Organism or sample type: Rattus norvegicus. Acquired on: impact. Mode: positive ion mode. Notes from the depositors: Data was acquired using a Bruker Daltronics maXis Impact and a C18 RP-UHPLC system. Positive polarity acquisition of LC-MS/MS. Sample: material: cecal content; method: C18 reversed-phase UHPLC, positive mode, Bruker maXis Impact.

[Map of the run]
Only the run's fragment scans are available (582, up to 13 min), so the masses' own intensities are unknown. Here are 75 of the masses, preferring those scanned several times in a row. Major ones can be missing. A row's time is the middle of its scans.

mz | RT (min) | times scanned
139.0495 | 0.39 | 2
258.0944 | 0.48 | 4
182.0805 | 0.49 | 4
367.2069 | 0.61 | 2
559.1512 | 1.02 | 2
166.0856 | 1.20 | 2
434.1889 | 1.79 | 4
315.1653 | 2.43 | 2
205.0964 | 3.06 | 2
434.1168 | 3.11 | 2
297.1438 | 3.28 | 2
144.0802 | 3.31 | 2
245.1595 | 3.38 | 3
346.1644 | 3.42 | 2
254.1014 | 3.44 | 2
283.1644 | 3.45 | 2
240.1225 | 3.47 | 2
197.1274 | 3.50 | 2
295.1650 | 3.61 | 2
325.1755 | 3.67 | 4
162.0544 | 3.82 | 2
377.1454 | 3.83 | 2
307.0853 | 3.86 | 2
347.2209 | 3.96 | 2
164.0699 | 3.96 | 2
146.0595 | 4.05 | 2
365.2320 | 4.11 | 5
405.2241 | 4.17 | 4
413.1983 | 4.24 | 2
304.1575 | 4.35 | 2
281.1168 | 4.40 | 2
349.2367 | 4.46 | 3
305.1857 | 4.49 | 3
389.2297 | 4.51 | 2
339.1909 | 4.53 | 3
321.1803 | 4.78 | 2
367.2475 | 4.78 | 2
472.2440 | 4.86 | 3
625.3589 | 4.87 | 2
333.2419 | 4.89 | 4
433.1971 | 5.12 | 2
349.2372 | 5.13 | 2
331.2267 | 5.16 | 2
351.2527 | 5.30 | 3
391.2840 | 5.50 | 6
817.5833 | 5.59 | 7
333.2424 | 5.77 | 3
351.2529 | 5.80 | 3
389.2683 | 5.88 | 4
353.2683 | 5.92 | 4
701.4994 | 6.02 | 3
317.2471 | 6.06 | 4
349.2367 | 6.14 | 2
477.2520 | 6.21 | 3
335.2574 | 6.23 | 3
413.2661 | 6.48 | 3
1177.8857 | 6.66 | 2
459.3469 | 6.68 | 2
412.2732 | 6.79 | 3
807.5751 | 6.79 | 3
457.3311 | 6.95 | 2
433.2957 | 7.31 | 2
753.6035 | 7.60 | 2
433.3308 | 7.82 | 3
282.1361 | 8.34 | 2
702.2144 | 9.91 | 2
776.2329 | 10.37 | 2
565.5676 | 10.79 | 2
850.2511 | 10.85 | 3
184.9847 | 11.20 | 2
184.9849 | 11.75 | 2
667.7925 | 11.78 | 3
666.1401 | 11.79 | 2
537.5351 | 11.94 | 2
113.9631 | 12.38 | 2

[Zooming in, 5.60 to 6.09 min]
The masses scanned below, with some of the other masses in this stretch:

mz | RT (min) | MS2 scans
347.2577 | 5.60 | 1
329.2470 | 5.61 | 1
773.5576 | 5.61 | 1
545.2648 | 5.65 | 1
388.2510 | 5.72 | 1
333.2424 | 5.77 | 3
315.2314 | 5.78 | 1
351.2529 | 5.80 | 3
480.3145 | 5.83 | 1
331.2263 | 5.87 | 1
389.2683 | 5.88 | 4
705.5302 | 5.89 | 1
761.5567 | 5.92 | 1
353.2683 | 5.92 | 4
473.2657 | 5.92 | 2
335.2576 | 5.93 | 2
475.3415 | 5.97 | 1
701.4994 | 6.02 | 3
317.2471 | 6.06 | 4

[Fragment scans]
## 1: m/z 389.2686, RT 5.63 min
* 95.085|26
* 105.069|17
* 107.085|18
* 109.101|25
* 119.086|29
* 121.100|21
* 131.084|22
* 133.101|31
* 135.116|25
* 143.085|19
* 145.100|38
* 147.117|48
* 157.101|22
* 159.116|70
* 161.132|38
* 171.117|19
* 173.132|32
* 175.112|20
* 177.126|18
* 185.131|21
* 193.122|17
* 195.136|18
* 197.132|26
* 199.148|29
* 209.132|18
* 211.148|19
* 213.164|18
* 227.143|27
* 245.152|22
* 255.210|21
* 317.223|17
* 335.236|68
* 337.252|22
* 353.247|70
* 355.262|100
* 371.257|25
The ion is C24H37O4+. Estimated probability 1.00. Likely class: Steroids and steroid derivatives.
Assigned peaks: 95.085: C7H11+ | 105.069: C8H9+ | 107.085: C8H11+ | 109.101: C8H13+ | 119.086: C9H11+ | 121.100: C9H13+ | 131.084: C10H11+ | 133.101: C10H13+ | 135.116: C10H15+ | 143.085: C11H11+ | 145.100: C11H13+ | 147.117: C11H15+ | 157.101: C12H13+ | 159.116: C12H15+ | 161.132: C12H17+ | 171.117: C13H15+ | 173.132: C13H17+ | 175.112: C12H15O+ | 177.126: C12H17O+ | 185.131: C14H17+ | 193.122: C12H17O2+ | 195.136: C12H19O2+ | 197.132: C15H17+ | 199.148: C15H19+ | 209.132: C16H17+ | 211.148: C16H19+ | 213.164: C16H21+ | 227.143: C16H19O+ | 245.152: C16H21O2+ | 255.210: C19H27+ | 317.223: C24H29+ | 335.236: C24H31O+ | 353.247: C24H33O2+ | 371.257: C24H35O3+

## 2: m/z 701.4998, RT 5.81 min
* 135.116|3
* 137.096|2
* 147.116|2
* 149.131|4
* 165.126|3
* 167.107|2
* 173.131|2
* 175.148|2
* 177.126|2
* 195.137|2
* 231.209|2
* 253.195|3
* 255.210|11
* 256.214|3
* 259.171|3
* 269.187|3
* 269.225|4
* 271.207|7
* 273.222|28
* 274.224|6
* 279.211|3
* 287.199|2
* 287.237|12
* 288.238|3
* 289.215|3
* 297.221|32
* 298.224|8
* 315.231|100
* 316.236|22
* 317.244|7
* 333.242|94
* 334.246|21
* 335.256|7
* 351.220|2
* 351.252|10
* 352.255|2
Tentative composition C42H69O8+. Estimated probability 0.78. Likely class: Steroids and steroid derivatives.
Assigned peaks: 149.131: C11H17+ | 255.210: C19H27+ | 273.222: C19H29O+ | 287.237: C20H31O+ | 297.221: C21H29O+ | 315.231: C21H31O2+ | 317.244: C21H33O2+ | 333.242: C21H33O3+ | 335.256: C21H35O3+ | 351.252: C21H35O4+

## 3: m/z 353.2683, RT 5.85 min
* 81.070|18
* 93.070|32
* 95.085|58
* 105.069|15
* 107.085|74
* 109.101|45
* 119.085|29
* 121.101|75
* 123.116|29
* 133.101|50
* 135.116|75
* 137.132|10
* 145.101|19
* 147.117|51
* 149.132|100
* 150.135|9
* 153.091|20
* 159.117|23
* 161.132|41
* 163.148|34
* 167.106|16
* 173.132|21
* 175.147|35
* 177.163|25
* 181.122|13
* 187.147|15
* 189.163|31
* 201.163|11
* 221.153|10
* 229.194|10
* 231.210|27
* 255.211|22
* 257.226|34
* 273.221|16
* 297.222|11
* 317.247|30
Likely formula C21H36O4 ([M+H]+, ion C21H37O4+). Estimated probability 0.85.
Assigned peaks: 81.070: C6H9+ | 93.070: C7H9+ | 95.085: C7H11+ | 105.069: C8H9+ | 107.085: C8H11+ | 109.101: C8H13+ | 119.085: C9H11+ | 121.101: C9H13+ | 123.116: C9H15+ | 133.101: C10H13+ | 135.116: C10H15+ | 137.132: C10H17+ | 145.101: C11H13+ | 147.117: C11H15+ | 149.132: C11H17+ | 153.091: C9H13O2+ | 159.117: C12H15+ | 161.132: C12H17+ | 163.148: C12H19+ | 167.106: C10H15O2+ | 173.132: C13H17+ | 175.147: C13H19+ | 177.163: C13H21+ | 181.122: C11H17O2+ | 187.147: C14H19+ | 189.163: C14H21+ | 221.153: C14H21O2+ | 231.210: C17H27+ | 255.211: C19H27+ | 257.226: C19H29+ | 273.221: C19H29O+ | 317.247: C21H33O2+

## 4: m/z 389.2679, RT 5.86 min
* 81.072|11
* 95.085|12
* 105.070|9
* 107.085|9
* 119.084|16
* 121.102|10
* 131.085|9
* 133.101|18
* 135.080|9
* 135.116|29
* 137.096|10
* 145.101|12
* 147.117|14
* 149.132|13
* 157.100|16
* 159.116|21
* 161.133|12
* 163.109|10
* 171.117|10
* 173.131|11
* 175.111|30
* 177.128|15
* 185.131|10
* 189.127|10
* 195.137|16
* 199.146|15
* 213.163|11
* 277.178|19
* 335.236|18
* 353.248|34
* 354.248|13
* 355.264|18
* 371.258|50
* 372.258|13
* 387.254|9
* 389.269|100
Likely formula C24H36O4 ([M+H]+, ion C24H37O4+). Estimated probability 0.84. Likely class: Steroids and steroid derivatives.
Structure candidates for C24H36O4 [M+H]+, most likely first: 3,6-Diketocholanic acid, CC(CCC(=O)O)C1CCC2C3CC(=O)C4CC(=O)CCC4(C)C3CCC12C 0.09 | 3beta-Hydroxy-7-oxochol-5-en-24-oic Acid, CC(CCC(=O)O)C1CCC2C3C(=O)C=C4CC(O)CCC4(C)C3CCC12C 0.05 | 3beta-Hydroxy-11-oxo-5beta-chol-8-en-24-oic Acid, CC(CCC(=O)O)C1CCC2C3=C(C(=O)CC21C)C1(C)CCC(O)CC1CC3 0.04 | not listed 0.82
Assigned peaks: 95.085: C7H11+ | 105.070: C8H9+ | 107.085: C8H11+ | 119.084: C9H11+ | 131.085: C10H11+ | 133.101: C10H13+ | 135.080: C9H11O+ | 135.116: C10H15+ | 137.096: C9H13O+ | 145.101: C11H13+ | 149.132: C11H17+ | 157.100: C12H13+ | 159.116: C12H15+ | 171.117: C13H15+ | 173.131: C13H17+ | 175.111: C12H15O+ | 177.128: C12H17O+ | 185.131: C14H17+ | 189.127: C13H17O+ | 195.137: C12H19O2+ | 199.146: C15H19+ | 213.163: C16H21+ | 277.178: C17H25O3+ | 335.236: C24H31O+ | 353.248: C24H33O2+ | 371.258: C24H35O3+ | 389.269: C24H37O4+ (precursor)

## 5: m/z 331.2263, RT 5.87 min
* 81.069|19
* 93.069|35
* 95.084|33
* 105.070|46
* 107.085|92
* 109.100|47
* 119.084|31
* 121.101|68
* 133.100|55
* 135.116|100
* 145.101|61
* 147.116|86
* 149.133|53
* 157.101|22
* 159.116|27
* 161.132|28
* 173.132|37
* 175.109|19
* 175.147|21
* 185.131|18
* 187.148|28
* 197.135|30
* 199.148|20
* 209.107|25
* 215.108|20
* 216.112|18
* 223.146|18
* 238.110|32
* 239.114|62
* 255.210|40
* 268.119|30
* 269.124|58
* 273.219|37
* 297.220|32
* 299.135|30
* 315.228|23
The ion is C21H31O3+. Estimated probability 0.99.
Assigned peaks: 81.069: C6H9+ | 93.069: C7H9+ | 95.084: C7H11+ | 105.070: C8H9+ | 107.085: C8H11+ | 109.100: C8H13+ | 119.084: C9H11+ | 121.101: C9H13+ | 133.100: C10H13+ | 135.116: C10H15+ | 145.101: C11H13+ | 147.116: C11H15+ | 149.133: C11H17+ | 157.101: C12H13+ | 159.116: C12H15+ | 161.132: C12H17+ | 173.132: C13H17+ | 175.147: C13H19+ | 185.131: C14H17+ | 187.148: C14H19+ | 199.148: C15H19+ | 216.112: C14H16O2+• | 255.210: C19H27+ | 273.219: C19H29O+

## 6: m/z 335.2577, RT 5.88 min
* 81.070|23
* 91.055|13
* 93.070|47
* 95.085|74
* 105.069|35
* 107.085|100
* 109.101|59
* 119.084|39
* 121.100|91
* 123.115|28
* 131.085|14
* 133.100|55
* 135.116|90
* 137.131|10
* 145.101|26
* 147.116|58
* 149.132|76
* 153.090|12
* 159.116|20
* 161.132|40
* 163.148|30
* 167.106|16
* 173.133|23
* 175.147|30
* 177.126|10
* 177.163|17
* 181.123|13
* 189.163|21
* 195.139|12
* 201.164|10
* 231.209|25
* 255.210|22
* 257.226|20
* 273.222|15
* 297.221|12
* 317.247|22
Comes out with scan 3, and together they fit one molecule, C21H36O4, as [M+H]+ there and [M+H-H2O]+ here. The ion is then C21H35O3+.
Assigned peaks: 81.070: C6H9+ | 91.055: C7H7+ | 93.070: C7H9+ | 95.085: C7H11+ | 105.069: C8H9+ | 107.085: C8H11+ | 109.101: C8H13+ | 119.084: C9H11+ | 121.100: C9H13+ | 123.115: C9H15+ | 131.085: C10H11+ | 133.100: C10H13+ | 135.116: C10H15+ | 137.131: C10H17+ | 145.101: C11H13+ | 147.116: C11H15+ | 149.132: C11H17+ | 153.090: C9H13O2+ | 159.116: C12H15+ | 161.132: C12H17+ | 163.148: C12H19+ | 167.106: C10H15O2+ | 173.133: C13H17+ | 175.147: C13H19+ | 177.126: C12H17O+ | 177.163: C13H21+ | 181.123: C11H17O2+ | 189.163: C14H21+ | 201.164: C15H21+ | 231.209: C17H27+ | 255.210: C19H27+ | 257.226: C19H29+ | 273.222: C19H29O+ | 317.247: C21H33O2+

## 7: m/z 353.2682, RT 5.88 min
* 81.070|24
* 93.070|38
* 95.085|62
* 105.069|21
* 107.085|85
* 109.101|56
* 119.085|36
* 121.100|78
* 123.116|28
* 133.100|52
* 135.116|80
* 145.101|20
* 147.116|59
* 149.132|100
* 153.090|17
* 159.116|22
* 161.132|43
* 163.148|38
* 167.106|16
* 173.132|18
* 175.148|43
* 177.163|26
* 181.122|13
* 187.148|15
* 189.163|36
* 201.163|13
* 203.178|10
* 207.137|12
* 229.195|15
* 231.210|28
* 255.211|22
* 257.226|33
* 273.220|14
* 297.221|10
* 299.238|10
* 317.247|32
Likely formula C21H36O4 ([M+H]+, ion C21H37O4+). Estimated probability 0.85.
Assigned peaks: 81.070: C6H9+ | 93.070: C7H9+ | 95.085: C7H11+ | 105.069: C8H9+ | 107.085: C8H11+ | 109.101: C8H13+ | 119.085: C9H11+ | 121.100: C9H13+ | 123.116: C9H15+ | 133.100: C10H13+ | 135.116: C10H15+ | 145.101: C11H13+ | 147.116: C11H15+ | 149.132: C11H17+ | 153.090: C9H13O2+ | 159.116: C12H15+ | 161.132: C12H17+ | 163.148: C12H19+ | 167.106: C10H15O2+ | 173.132: C13H17+ | 175.148: C13H19+ | 177.163: C13H21+ | 181.122: C11H17O2+ | 187.148: C14H19+ | 189.163: C14H21+ | 203.178: C15H23+ | 207.137: C13H19O2+ | 231.210: C17H27+ | 255.211: C19H27+ | 257.226: C19H29+ | 273.220: C19H29O+ | 317.247: C21H33O2+

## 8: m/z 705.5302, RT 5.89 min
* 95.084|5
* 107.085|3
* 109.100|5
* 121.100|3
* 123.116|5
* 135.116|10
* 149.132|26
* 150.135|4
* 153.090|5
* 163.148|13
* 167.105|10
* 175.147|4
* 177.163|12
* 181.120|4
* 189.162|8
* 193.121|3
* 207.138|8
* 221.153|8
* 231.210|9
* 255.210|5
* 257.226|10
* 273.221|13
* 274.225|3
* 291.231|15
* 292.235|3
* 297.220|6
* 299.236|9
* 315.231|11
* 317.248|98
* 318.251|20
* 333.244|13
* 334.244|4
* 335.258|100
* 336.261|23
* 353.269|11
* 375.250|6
Comes out with scan 3, and together they fit one molecule, C21H36O4, as [M+H]+ there and [2M+H]+ here. That would make the ion C42H73O8+.
Assigned peaks: 95.084: C7H11+ | 109.100: C8H13+ | 123.116: C9H15+ | 135.116: C10H15+ | 149.132: C11H17+ | 153.090: C9H13O2+ | 163.148: C12H19+ | 167.105: C10H15O2+ | 175.147: C13H19+ | 177.163: C13H21+ | 189.162: C14H21+ | 207.138: C13H19O2+ | 221.153: C14H21O2+ | 231.210: C17H27+ | 255.210: C19H27+ | 257.226: C19H29+ | 273.221: C19H29O+ | 291.231: C19H31O2+ | 297.220: C21H29O+ | 299.236: C21H31O+ | 315.231: C21H31O2+ | 317.248: C21H33O2+ | 335.258: C21H35O3+ | 353.269: C21H37O4+ | 375.250: C23H35O4+

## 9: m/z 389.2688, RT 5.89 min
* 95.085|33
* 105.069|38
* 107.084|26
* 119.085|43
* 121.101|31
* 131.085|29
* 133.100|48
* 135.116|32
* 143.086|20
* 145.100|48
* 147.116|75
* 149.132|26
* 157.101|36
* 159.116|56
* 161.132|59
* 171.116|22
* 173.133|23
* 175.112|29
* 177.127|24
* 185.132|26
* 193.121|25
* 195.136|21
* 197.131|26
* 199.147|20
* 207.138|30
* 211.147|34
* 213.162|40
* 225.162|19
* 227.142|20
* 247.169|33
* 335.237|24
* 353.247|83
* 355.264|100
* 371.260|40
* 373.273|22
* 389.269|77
The ion is C24H37O4+. Estimated probability 0.99. Likely class: Steroids and steroid derivatives.
Assigned peaks: 95.085: C7H11+ | 105.069: C8H9+ | 119.085: C9H11+ | 121.101: C9H13+ | 131.085: C10H11+ | 135.116: C10H15+ | 143.086: C11H11+ | 145.100: C11H13+ | 147.116: C11H15+ | 149.132: C11H17+ | 157.101: C12H13+ | 159.116: C12H15+ | 161.132: C12H17+ | 171.116: C13H15+ | 177.127: C12H17O+ | 185.132: C14H17+ | 193.121: C12H17O2+ | 195.136: C12H19O2+ | 197.131: C15H17+ | 199.147: C15H19+ | 207.138: C13H19O2+ | 211.147: C16H19+ | 213.162: C16H21+ | 225.162: C17H21+ | 227.142: C16H19O+ | 247.169: C16H23O2+ | 335.237: C24H31O+ | 353.247: C24H33O2+ | 389.269: C24H37O4+ (precursor)

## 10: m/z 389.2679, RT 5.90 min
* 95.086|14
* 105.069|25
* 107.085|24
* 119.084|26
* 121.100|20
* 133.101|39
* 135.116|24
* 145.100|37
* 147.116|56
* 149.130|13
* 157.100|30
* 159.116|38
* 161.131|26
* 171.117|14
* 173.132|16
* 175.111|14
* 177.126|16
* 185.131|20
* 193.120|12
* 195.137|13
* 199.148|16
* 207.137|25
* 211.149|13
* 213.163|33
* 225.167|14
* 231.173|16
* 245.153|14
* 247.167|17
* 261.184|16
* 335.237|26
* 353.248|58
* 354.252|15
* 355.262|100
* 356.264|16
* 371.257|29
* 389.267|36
The ion is C24H37O4+. Estimated probability 0.99. Likely class: Steroids and steroid derivatives.
Assigned peaks: 95.086: C7H11+ | 105.069: C8H9+ | 107.085: C8H11+ | 119.084: C9H11+ | 121.100: C9H13+ | 133.101: C10H13+ | 135.116: C10H15+ | 145.100: C11H13+ | 147.116: C11H15+ | 157.100: C12H13+ | 159.116: C12H15+ | 161.131: C12H17+ | 171.117: C13H15+ | 173.132: C13H17+ | 175.111: C12H15O+ | 177.126: C12H17O+ | 185.131: C14H17+ | 195.137: C12H19O2+ | 199.148: C15H19+ | 207.137: C13H19O2+ | 213.163: C16H21+ | 231.173: C16H23O+ | 245.153: C16H21O2+ | 247.167: C16H23O2+ | 261.184: C17H25O2+ | 335.237: C24H31O+ | 353.248: C24H33O2+ | 371.257: C24H35O3+ | 389.267: C24H37O4+ (precursor)

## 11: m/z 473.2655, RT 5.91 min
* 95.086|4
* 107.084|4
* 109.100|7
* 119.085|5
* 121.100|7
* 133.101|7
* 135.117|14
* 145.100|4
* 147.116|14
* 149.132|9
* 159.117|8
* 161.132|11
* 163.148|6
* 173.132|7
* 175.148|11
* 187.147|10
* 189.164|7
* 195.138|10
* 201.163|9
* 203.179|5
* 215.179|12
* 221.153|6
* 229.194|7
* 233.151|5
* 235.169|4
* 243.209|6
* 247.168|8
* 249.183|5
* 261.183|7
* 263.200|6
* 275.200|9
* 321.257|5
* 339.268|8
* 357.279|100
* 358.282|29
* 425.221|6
Tentative composition C24H42O7P+. Some main peaks are unassigned, so the spectrum may be mixed.

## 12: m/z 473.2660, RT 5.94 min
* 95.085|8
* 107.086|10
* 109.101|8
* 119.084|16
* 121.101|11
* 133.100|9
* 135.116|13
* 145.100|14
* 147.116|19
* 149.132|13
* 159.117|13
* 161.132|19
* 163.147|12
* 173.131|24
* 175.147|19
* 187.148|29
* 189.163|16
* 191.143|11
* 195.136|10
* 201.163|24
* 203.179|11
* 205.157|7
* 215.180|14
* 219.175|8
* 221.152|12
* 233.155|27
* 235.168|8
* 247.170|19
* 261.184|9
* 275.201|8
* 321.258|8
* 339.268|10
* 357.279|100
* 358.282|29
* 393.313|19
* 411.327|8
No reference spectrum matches. Tentative formulas, best first: C23H41N2O6S+ 0.15. Low-mass fragments fit 163.147 C12H19+, 161.132 C12H17+, 159.117 C12H15+, 149.132 C11H17+, 147.116 C11H15+, 145.100 C11H13+, 135.116 C10H15+, 121.101 C9H13+, 119.084 C9H11+, 109.101 C8H13+, 107.086 C8H11+, 95.085 C7H11+.

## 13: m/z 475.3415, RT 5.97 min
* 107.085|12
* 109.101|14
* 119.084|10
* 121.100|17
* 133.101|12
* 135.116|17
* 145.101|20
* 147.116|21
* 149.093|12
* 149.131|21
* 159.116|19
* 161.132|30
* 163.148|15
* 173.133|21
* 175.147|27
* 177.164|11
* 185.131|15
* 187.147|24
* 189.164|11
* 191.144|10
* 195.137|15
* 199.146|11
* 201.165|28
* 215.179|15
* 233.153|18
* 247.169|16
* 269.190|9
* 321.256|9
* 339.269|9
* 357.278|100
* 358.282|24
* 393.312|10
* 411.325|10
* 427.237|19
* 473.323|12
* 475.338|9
Likely formula C29H46O5 ([M+H]+, ion C29H47O5+). Estimated probability 0.79.
Assigned peaks: 107.085: C8H11+ | 109.101: C8H13+ | 119.084: C9H11+ | 121.100: C9H13+ | 133.101: C10H13+ | 135.116: C10H15+ | 145.101: C11H13+ | 147.116: C11H15+ | 149.131: C11H17+ | 159.116: C12H15+ | 161.132: C12H17+ | 163.148: C12H19+ | 175.147: C13H19+ | 177.164: C13H21+ | 185.131: C14H17+ | 187.147: C14H19+ | 195.137: C12H19O2+ | 199.146: C15H19+ | 215.179: C16H23+ | 233.153: C15H21O2+ | 247.169: C16H23O2+ | 269.190: C19H25O+ | 339.269: C24H35O+ | 357.278: C24H37O2+ | 393.312: C28H41O+ | 411.325: C28H43O2+ | 475.338: C29H47O5+ (precursor)

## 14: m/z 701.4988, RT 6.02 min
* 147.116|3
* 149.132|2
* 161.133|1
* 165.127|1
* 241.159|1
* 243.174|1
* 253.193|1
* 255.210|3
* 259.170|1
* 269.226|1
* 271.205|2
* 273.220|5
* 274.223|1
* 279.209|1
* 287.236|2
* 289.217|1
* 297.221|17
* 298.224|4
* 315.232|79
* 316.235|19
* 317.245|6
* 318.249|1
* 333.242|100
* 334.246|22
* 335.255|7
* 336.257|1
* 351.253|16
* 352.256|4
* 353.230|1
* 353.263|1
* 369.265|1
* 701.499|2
Tentative composition C42H69O8+. Estimated probability 0.78. Likely class: Steroids and steroid derivatives.
Assigned peaks: 273.220: C19H29O+ | 297.221: C21H29O+ | 315.232: C21H31O2+ | 317.245: C21H33O2+ | 333.242: C21H33O3+ | 335.255: C21H35O3+ | 351.253: C21H35O4+ | 701.499: C42H69O8+ (precursor)

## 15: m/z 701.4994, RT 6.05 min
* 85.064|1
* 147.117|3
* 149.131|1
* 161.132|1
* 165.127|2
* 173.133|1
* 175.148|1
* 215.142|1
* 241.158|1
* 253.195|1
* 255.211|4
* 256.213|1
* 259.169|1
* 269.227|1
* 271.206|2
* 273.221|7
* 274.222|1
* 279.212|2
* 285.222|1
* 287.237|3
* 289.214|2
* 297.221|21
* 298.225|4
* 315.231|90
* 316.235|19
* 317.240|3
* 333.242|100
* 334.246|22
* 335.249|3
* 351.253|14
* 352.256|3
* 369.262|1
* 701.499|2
Tentative composition C42H69O8+. Estimated probability 0.78. Likely class: Steroids and steroid derivatives.
Assigned peaks: 255.211: C19H27+ | 273.221: C19H29O+ | 297.221: C21H29O+ | 315.231: C21H31O2+ | 333.242: C21H33O3+ | 351.253: C21H35O4+ | 701.499: C42H69O8+ (precursor)

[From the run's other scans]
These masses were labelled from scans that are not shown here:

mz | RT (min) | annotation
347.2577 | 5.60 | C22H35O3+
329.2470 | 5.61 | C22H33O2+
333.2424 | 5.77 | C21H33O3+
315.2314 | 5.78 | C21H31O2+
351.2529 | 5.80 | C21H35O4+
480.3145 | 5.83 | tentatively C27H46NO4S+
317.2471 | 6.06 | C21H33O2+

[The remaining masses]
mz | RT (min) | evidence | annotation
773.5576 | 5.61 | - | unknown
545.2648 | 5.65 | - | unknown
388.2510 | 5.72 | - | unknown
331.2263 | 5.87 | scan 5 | C21H31O3+
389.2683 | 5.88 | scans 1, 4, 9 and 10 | probably C24H36O4 [M+H]+
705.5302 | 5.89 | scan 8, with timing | probably [2M+H]+ of the molecule that gives 353.2683 (C21H36O4)
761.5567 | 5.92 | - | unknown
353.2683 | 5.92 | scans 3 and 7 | probably C21H36O4 [M+H]+
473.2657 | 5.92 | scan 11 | tentatively C24H42O7P+ (the spectrum may be mixed)
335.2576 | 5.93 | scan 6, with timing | probably [M+H-H2O]+ of the molecule that gives 353.2683 (C21H36O4)
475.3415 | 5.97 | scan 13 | probably C29H46O5 [M+H]+
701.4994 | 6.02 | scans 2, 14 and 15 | tentatively C42H69O8+

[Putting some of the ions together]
- At 5.92 min, 3 masses probably come from one molecule, C21H36O4: 353.2683 [M+H]+, 335.2576 [M+H-H2O]+ and 705.5302 [2M+H]+.